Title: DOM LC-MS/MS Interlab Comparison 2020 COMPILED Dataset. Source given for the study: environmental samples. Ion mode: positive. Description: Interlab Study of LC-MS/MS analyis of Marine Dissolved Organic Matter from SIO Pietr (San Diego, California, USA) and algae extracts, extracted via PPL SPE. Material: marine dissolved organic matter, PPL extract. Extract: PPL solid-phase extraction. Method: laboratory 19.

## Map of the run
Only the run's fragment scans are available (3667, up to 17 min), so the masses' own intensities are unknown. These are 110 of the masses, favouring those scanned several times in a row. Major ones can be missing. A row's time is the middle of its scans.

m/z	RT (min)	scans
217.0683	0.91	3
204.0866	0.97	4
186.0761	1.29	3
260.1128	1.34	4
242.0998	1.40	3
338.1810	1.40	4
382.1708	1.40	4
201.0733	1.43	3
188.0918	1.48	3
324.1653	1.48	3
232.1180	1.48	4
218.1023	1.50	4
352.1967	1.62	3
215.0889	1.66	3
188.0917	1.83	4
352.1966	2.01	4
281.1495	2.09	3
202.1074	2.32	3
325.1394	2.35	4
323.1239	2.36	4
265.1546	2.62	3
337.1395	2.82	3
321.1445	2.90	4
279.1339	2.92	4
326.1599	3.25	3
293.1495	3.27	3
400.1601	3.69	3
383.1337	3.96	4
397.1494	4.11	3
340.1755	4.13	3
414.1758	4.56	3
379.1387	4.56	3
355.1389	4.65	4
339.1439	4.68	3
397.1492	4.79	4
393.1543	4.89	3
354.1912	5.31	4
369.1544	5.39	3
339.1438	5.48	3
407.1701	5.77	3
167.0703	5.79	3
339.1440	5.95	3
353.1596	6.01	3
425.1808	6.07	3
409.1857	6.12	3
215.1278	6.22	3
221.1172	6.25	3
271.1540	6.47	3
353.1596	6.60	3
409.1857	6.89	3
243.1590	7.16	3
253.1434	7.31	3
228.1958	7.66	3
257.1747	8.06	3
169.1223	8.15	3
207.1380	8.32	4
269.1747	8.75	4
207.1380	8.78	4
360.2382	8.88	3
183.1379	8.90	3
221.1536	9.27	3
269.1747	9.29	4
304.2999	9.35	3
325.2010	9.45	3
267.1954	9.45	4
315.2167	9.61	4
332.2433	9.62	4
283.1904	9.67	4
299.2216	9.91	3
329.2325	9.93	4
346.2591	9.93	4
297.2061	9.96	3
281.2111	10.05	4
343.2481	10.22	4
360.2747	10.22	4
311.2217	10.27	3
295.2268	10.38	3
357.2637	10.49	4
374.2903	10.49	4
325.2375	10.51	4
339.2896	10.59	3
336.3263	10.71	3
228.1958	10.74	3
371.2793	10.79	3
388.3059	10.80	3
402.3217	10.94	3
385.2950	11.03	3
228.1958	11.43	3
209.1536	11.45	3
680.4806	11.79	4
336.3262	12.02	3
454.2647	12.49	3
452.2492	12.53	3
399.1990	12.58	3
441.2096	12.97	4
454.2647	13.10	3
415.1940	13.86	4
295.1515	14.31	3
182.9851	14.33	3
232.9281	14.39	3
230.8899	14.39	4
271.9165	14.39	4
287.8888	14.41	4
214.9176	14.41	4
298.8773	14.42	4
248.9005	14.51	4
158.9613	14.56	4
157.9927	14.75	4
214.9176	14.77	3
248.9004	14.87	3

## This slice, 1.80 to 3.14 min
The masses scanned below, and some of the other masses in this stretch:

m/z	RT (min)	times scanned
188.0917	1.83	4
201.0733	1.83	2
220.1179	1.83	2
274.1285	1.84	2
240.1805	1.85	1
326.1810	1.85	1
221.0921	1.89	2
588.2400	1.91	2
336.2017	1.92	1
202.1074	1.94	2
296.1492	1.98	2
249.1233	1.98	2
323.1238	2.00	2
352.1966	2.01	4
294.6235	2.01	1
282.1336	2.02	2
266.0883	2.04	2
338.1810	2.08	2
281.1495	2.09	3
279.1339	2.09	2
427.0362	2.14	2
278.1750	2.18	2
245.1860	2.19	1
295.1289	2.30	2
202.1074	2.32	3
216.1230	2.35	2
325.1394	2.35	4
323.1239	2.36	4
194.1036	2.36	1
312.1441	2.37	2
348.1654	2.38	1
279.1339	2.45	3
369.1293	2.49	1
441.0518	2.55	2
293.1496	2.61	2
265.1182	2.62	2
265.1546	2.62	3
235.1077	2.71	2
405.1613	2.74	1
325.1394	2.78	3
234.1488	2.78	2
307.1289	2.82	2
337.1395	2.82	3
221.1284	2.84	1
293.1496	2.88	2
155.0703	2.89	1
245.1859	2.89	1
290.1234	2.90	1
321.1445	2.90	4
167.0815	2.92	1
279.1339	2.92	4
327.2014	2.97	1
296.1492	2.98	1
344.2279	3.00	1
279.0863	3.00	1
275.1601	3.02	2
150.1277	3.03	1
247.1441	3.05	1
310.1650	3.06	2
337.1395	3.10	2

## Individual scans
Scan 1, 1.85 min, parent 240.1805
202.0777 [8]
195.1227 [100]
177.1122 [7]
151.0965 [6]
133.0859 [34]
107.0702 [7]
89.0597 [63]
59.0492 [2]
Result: Neutral losses: C2H7N to 195.1227. [M+NH4]+ of C10H22O5, probably 3,6,9,12-Tetraoxatetradecan-1-ol, CCOCCOCCOCCOCCO. (p = 0.73). Likely class: Organooxygen compounds.
Candidates for C10H22O5 [M+NH4]+, with the chance of each: 3,6,9,12-Tetraoxatetradecan-1-ol, CCOCCOCCOCCOCCO 0.73 | other 0.27

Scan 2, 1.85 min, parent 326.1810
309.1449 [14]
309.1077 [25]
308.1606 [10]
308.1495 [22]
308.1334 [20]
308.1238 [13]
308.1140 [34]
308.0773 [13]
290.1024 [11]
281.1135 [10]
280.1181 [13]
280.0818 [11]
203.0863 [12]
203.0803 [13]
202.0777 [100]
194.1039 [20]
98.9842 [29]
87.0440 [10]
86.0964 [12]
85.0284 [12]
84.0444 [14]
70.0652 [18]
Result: Tentative composition C13H28NO8+. The call may need more than this one scan.

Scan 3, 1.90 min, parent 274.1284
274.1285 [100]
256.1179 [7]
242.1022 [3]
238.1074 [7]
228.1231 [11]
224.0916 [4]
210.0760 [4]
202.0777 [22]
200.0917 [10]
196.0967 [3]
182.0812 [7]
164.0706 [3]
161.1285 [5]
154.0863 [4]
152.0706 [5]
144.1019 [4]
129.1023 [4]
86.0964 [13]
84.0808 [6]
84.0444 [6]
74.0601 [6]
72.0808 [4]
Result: Neutral losses: H2O to 256.1179, CH4O to 242.1022, 2 H2O to 238.1074, CH2O2 to 228.1231. C12H20NO6+; most likely C12H19NO6 as [M+H]+. No structure assigned. (p = 0.85)

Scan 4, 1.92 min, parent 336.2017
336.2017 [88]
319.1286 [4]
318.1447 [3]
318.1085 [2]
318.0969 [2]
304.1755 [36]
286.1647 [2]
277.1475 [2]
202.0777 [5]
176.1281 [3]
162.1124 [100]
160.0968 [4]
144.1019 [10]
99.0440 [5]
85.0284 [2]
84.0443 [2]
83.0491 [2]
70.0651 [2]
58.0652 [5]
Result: Neutral losses: CH4O to 304.1755. C15H30NO7+; most likely C15H29NO7 as [M+H]+. No structure assigned. (p = 0.71)

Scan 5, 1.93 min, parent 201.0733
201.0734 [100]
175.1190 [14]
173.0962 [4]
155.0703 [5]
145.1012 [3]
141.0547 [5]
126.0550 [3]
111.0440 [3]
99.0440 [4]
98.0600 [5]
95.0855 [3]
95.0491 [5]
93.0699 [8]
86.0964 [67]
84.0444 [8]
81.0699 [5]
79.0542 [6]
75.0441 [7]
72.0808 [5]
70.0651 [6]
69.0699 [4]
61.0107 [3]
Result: Small ions: 98.0600 C5H8NO+, 84.0444 C4H6NO+, 75.0441 C3H7O2+, 70.0651 C4H8N+, 69.0699 C5H9+.

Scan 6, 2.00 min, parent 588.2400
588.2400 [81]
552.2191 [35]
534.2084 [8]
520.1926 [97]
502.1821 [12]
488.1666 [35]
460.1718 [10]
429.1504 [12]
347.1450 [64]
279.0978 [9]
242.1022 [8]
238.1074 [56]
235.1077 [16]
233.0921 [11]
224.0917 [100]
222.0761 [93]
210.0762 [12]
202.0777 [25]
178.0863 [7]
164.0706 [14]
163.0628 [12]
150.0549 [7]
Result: Neutral losses: 2 H2O to 552.2191. Formula candidates: C25H38N3O13+ 0.15.

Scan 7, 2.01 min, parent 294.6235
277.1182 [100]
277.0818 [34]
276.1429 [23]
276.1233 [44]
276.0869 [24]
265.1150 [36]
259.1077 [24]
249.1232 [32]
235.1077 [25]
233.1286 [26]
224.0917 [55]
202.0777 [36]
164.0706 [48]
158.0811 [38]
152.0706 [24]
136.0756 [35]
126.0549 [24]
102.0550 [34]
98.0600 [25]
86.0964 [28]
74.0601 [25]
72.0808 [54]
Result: Small ions: 86.0964 C5H12N+, 74.0601 C3H8NO+, 72.0808 C4H10N+. Often a marker: 86.0964 (leucine or isoleucine immonium); isomers are possible.

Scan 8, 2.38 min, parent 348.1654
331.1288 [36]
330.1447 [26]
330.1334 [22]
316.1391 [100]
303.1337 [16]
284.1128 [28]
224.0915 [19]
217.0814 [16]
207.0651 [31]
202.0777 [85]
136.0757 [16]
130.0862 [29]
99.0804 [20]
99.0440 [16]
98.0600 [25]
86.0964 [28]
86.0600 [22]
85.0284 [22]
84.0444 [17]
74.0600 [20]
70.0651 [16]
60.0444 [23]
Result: Neutral losses: CH4O to 316.1391. Tentative composition C15H26NO8+. (p = 0.75)

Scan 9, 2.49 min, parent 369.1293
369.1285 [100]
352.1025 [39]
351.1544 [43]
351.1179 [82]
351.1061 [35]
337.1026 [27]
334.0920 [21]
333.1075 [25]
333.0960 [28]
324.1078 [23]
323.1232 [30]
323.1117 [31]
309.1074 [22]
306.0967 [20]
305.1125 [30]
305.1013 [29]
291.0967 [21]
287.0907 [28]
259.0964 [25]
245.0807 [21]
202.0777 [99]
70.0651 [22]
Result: Neutral losses: NH3 to 352.1025, H2O to 351.1179, CH2O2 to 323.1232, CH2O2 + H2O to 305.1125. Tentative composition C16H21N2O8+. (p = 0.78)

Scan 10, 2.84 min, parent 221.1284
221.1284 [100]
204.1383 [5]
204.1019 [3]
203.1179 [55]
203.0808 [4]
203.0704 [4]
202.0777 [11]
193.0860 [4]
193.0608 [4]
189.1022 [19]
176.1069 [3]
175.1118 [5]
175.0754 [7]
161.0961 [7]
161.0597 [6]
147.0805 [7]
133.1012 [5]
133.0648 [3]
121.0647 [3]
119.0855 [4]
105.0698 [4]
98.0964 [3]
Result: C12H17N2O2+; most likely C12H16N2O2 as [M+H]+. No structure assigned. (p = 0.73)

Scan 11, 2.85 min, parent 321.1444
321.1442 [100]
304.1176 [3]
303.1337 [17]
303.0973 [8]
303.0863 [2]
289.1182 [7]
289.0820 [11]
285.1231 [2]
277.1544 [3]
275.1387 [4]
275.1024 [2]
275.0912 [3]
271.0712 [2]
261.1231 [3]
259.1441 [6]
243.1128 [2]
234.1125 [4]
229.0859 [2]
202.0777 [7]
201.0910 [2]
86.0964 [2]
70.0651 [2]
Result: The ion is C16H21N2O5+. (p = 0.99)

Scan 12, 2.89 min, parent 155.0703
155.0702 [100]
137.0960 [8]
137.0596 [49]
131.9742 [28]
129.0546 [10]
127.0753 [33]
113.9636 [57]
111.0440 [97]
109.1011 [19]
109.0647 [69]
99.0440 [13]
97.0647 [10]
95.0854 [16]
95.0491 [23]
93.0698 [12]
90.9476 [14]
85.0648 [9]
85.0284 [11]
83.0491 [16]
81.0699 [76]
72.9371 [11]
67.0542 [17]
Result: The ion is C8H11O3+. (p = 1.00)

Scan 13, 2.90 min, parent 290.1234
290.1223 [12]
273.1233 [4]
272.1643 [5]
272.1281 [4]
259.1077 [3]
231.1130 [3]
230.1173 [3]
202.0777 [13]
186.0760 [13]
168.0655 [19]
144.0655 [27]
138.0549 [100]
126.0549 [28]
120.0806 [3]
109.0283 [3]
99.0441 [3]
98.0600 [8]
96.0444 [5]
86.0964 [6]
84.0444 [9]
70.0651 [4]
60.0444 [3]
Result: The ion is C12H20NO7+. (p = 1.00) Likely class: Organooxygen compounds.

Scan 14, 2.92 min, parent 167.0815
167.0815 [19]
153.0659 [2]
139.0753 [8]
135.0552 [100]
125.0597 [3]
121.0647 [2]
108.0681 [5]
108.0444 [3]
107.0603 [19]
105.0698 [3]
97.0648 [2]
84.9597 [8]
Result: C8H11N2O2+; most likely C8H10N2O2 as [M+H]+. No structure assigned. (p = 0.99)

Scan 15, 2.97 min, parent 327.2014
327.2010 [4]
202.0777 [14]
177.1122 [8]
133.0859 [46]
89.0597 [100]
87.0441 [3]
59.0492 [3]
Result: C14H30O8, seen as [M+H]+; assigned to heptaethylene glycol, OCCOCCOCCOCCOCCOCCOCCO. (p = 0.97). Likely class: Organooxygen compounds.
Candidates for C14H30O8 [M+H]+, with the chance of each: heptaethylene glycol, OCCOCCOCCOCCOCCOCCOCCO 0.97 | other 0.03

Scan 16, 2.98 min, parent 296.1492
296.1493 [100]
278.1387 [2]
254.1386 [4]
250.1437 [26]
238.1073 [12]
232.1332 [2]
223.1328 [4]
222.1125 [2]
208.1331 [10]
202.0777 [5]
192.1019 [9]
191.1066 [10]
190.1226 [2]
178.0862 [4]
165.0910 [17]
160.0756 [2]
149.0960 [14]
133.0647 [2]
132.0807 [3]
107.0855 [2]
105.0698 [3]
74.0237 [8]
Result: C15H22NO5+; most likely C15H21NO5 as [M+H]+. No structure assigned. (p = 0.88)

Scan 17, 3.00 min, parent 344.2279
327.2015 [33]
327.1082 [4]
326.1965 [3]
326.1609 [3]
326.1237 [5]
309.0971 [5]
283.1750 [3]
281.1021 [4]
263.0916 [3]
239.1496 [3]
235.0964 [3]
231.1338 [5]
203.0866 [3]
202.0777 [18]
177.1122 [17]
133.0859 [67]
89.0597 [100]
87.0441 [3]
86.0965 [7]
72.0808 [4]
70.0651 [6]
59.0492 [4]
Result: Appears at about the same time as scan 15, and the two masses fit one molecule, C14H30O8, as [M+H]+ there and [M+NH4]+ here. C14H30O8, seen as [M+NH4]+; assigned to heptaethylene glycol, OCCOCCOCCOCCOCCOCCOCCO. (p = 0.92). Likely class: Organooxygen compounds.
Candidates for C14H30O8 [M+NH4]+, with the chance of each: heptaethylene glycol, OCCOCCOCCOCCOCCOCCOCCO 0.92 | other 0.08

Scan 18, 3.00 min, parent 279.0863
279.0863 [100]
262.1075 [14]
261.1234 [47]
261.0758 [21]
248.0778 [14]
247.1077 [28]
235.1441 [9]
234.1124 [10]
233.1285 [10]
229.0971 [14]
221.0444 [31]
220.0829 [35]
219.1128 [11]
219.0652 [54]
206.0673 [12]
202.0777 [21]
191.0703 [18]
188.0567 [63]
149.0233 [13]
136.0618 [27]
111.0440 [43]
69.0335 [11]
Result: Neutral losses: H2O to 261.0758, C2H4O2 to 219.0652. Small ions: 136.0618 C5H6N5+, 111.0440 C6H7O2+, 69.0335 C4H5O+. Often a marker: 136.0618 (protonated adenine); isomers are possible.

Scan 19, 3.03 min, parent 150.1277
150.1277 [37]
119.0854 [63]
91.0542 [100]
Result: The ion is C10H16N+. (p = 1.00) Likely class: Benzene and substituted derivatives.

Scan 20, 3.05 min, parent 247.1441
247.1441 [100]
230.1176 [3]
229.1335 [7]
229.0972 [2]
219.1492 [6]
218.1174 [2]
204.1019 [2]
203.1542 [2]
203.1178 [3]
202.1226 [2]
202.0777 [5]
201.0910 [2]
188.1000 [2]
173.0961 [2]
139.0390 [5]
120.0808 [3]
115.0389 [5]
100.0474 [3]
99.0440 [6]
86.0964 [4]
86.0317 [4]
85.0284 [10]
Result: Tentative composition C14H19N2O2+. (p = 0.76)

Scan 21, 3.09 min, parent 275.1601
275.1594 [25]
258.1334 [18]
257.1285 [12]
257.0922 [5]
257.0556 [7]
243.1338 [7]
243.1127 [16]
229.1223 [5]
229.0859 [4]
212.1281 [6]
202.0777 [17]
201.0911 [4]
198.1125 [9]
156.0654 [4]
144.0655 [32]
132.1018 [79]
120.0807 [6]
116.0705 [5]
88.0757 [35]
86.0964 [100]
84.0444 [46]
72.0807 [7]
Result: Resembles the [M+H]+ spectrum of gamma-Glutamylleucine (CC(C)CC(NC(=O)CCC(N)C(=O)O)C(=O)O, m/z 261.1445); the precursor differs by +CH2. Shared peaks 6, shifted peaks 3. Likely C12H22N2O5, observed as [M+H]+. The formula is firmer than the structure.

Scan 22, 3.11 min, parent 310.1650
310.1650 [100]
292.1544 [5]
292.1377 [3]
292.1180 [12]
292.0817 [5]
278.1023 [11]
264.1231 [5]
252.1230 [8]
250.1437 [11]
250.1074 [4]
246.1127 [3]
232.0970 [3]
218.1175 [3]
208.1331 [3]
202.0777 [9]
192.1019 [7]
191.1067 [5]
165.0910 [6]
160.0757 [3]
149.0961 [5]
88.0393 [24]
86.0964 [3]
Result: The ion is C16H24NO5+. (p = 0.91)

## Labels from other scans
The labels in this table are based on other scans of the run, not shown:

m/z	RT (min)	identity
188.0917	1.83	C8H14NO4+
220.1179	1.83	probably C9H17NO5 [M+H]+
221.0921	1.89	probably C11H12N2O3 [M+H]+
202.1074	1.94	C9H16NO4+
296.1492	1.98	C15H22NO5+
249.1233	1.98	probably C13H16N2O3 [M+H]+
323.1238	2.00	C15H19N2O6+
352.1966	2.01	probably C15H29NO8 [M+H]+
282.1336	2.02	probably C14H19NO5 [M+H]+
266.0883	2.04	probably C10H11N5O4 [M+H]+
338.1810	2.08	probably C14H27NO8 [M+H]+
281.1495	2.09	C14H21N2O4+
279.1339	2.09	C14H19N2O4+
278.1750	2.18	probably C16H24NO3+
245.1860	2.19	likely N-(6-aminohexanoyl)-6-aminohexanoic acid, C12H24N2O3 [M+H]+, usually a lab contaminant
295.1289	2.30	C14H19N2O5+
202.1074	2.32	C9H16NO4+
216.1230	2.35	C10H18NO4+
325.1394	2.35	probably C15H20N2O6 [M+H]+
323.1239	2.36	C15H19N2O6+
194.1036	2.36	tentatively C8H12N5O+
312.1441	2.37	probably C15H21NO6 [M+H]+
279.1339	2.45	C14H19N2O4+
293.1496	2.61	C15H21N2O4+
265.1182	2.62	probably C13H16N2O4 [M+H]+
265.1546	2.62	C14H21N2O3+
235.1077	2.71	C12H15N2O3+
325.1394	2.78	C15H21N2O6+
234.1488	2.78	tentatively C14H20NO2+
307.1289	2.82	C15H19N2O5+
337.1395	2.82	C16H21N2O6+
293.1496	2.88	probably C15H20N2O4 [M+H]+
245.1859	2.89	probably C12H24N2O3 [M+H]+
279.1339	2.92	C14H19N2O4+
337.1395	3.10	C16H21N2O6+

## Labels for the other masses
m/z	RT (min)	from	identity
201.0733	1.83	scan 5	unlabelled
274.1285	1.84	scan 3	probably C12H19NO6 [M+H]+
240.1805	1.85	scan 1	likely 3,6,9,12-Tetraoxatetradecan-1-ol, C10H22O5 [M+NH4]+, usually a lab contaminant
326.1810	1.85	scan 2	tentatively C13H28NO8+
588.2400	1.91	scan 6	unlabelled
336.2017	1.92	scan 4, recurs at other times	probably C15H29NO7 [M+H]+ (perhaps background, or a peak's tail)
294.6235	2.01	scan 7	unlabelled
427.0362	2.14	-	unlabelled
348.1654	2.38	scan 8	tentatively C15H26NO8+
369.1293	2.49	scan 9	tentatively C16H21N2O8+
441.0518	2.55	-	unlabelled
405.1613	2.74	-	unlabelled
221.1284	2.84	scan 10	probably C12H16N2O2 [M+H]+
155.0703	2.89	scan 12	C8H11O3+
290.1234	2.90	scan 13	C12H20NO7+
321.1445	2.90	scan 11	C16H21N2O5+
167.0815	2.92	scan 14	probably C8H10N2O2 [M+H]+
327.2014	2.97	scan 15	heptaethylene glycol, C14H30O8 [M+H]+, usually a lab contaminant
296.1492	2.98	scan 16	probably C15H21NO5 [M+H]+
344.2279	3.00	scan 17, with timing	probably [M+NH4]+ of the molecule that gives 327.2014 (heptaethylene glycol), usually a lab contaminant
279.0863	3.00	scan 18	unlabelled
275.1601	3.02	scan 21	probably C12H22N2O5 [M+H]+
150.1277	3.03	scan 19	C10H16N+
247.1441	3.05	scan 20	tentatively C14H19N2O2+
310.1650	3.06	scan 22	C16H24NO5+

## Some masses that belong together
- At 2.97 min, 2 masses probably come from one molecule, heptaethylene glycol (C14H30O8), usually a lab contaminant: 327.2014 [M+H]+ and 344.2279 [M+NH4]+.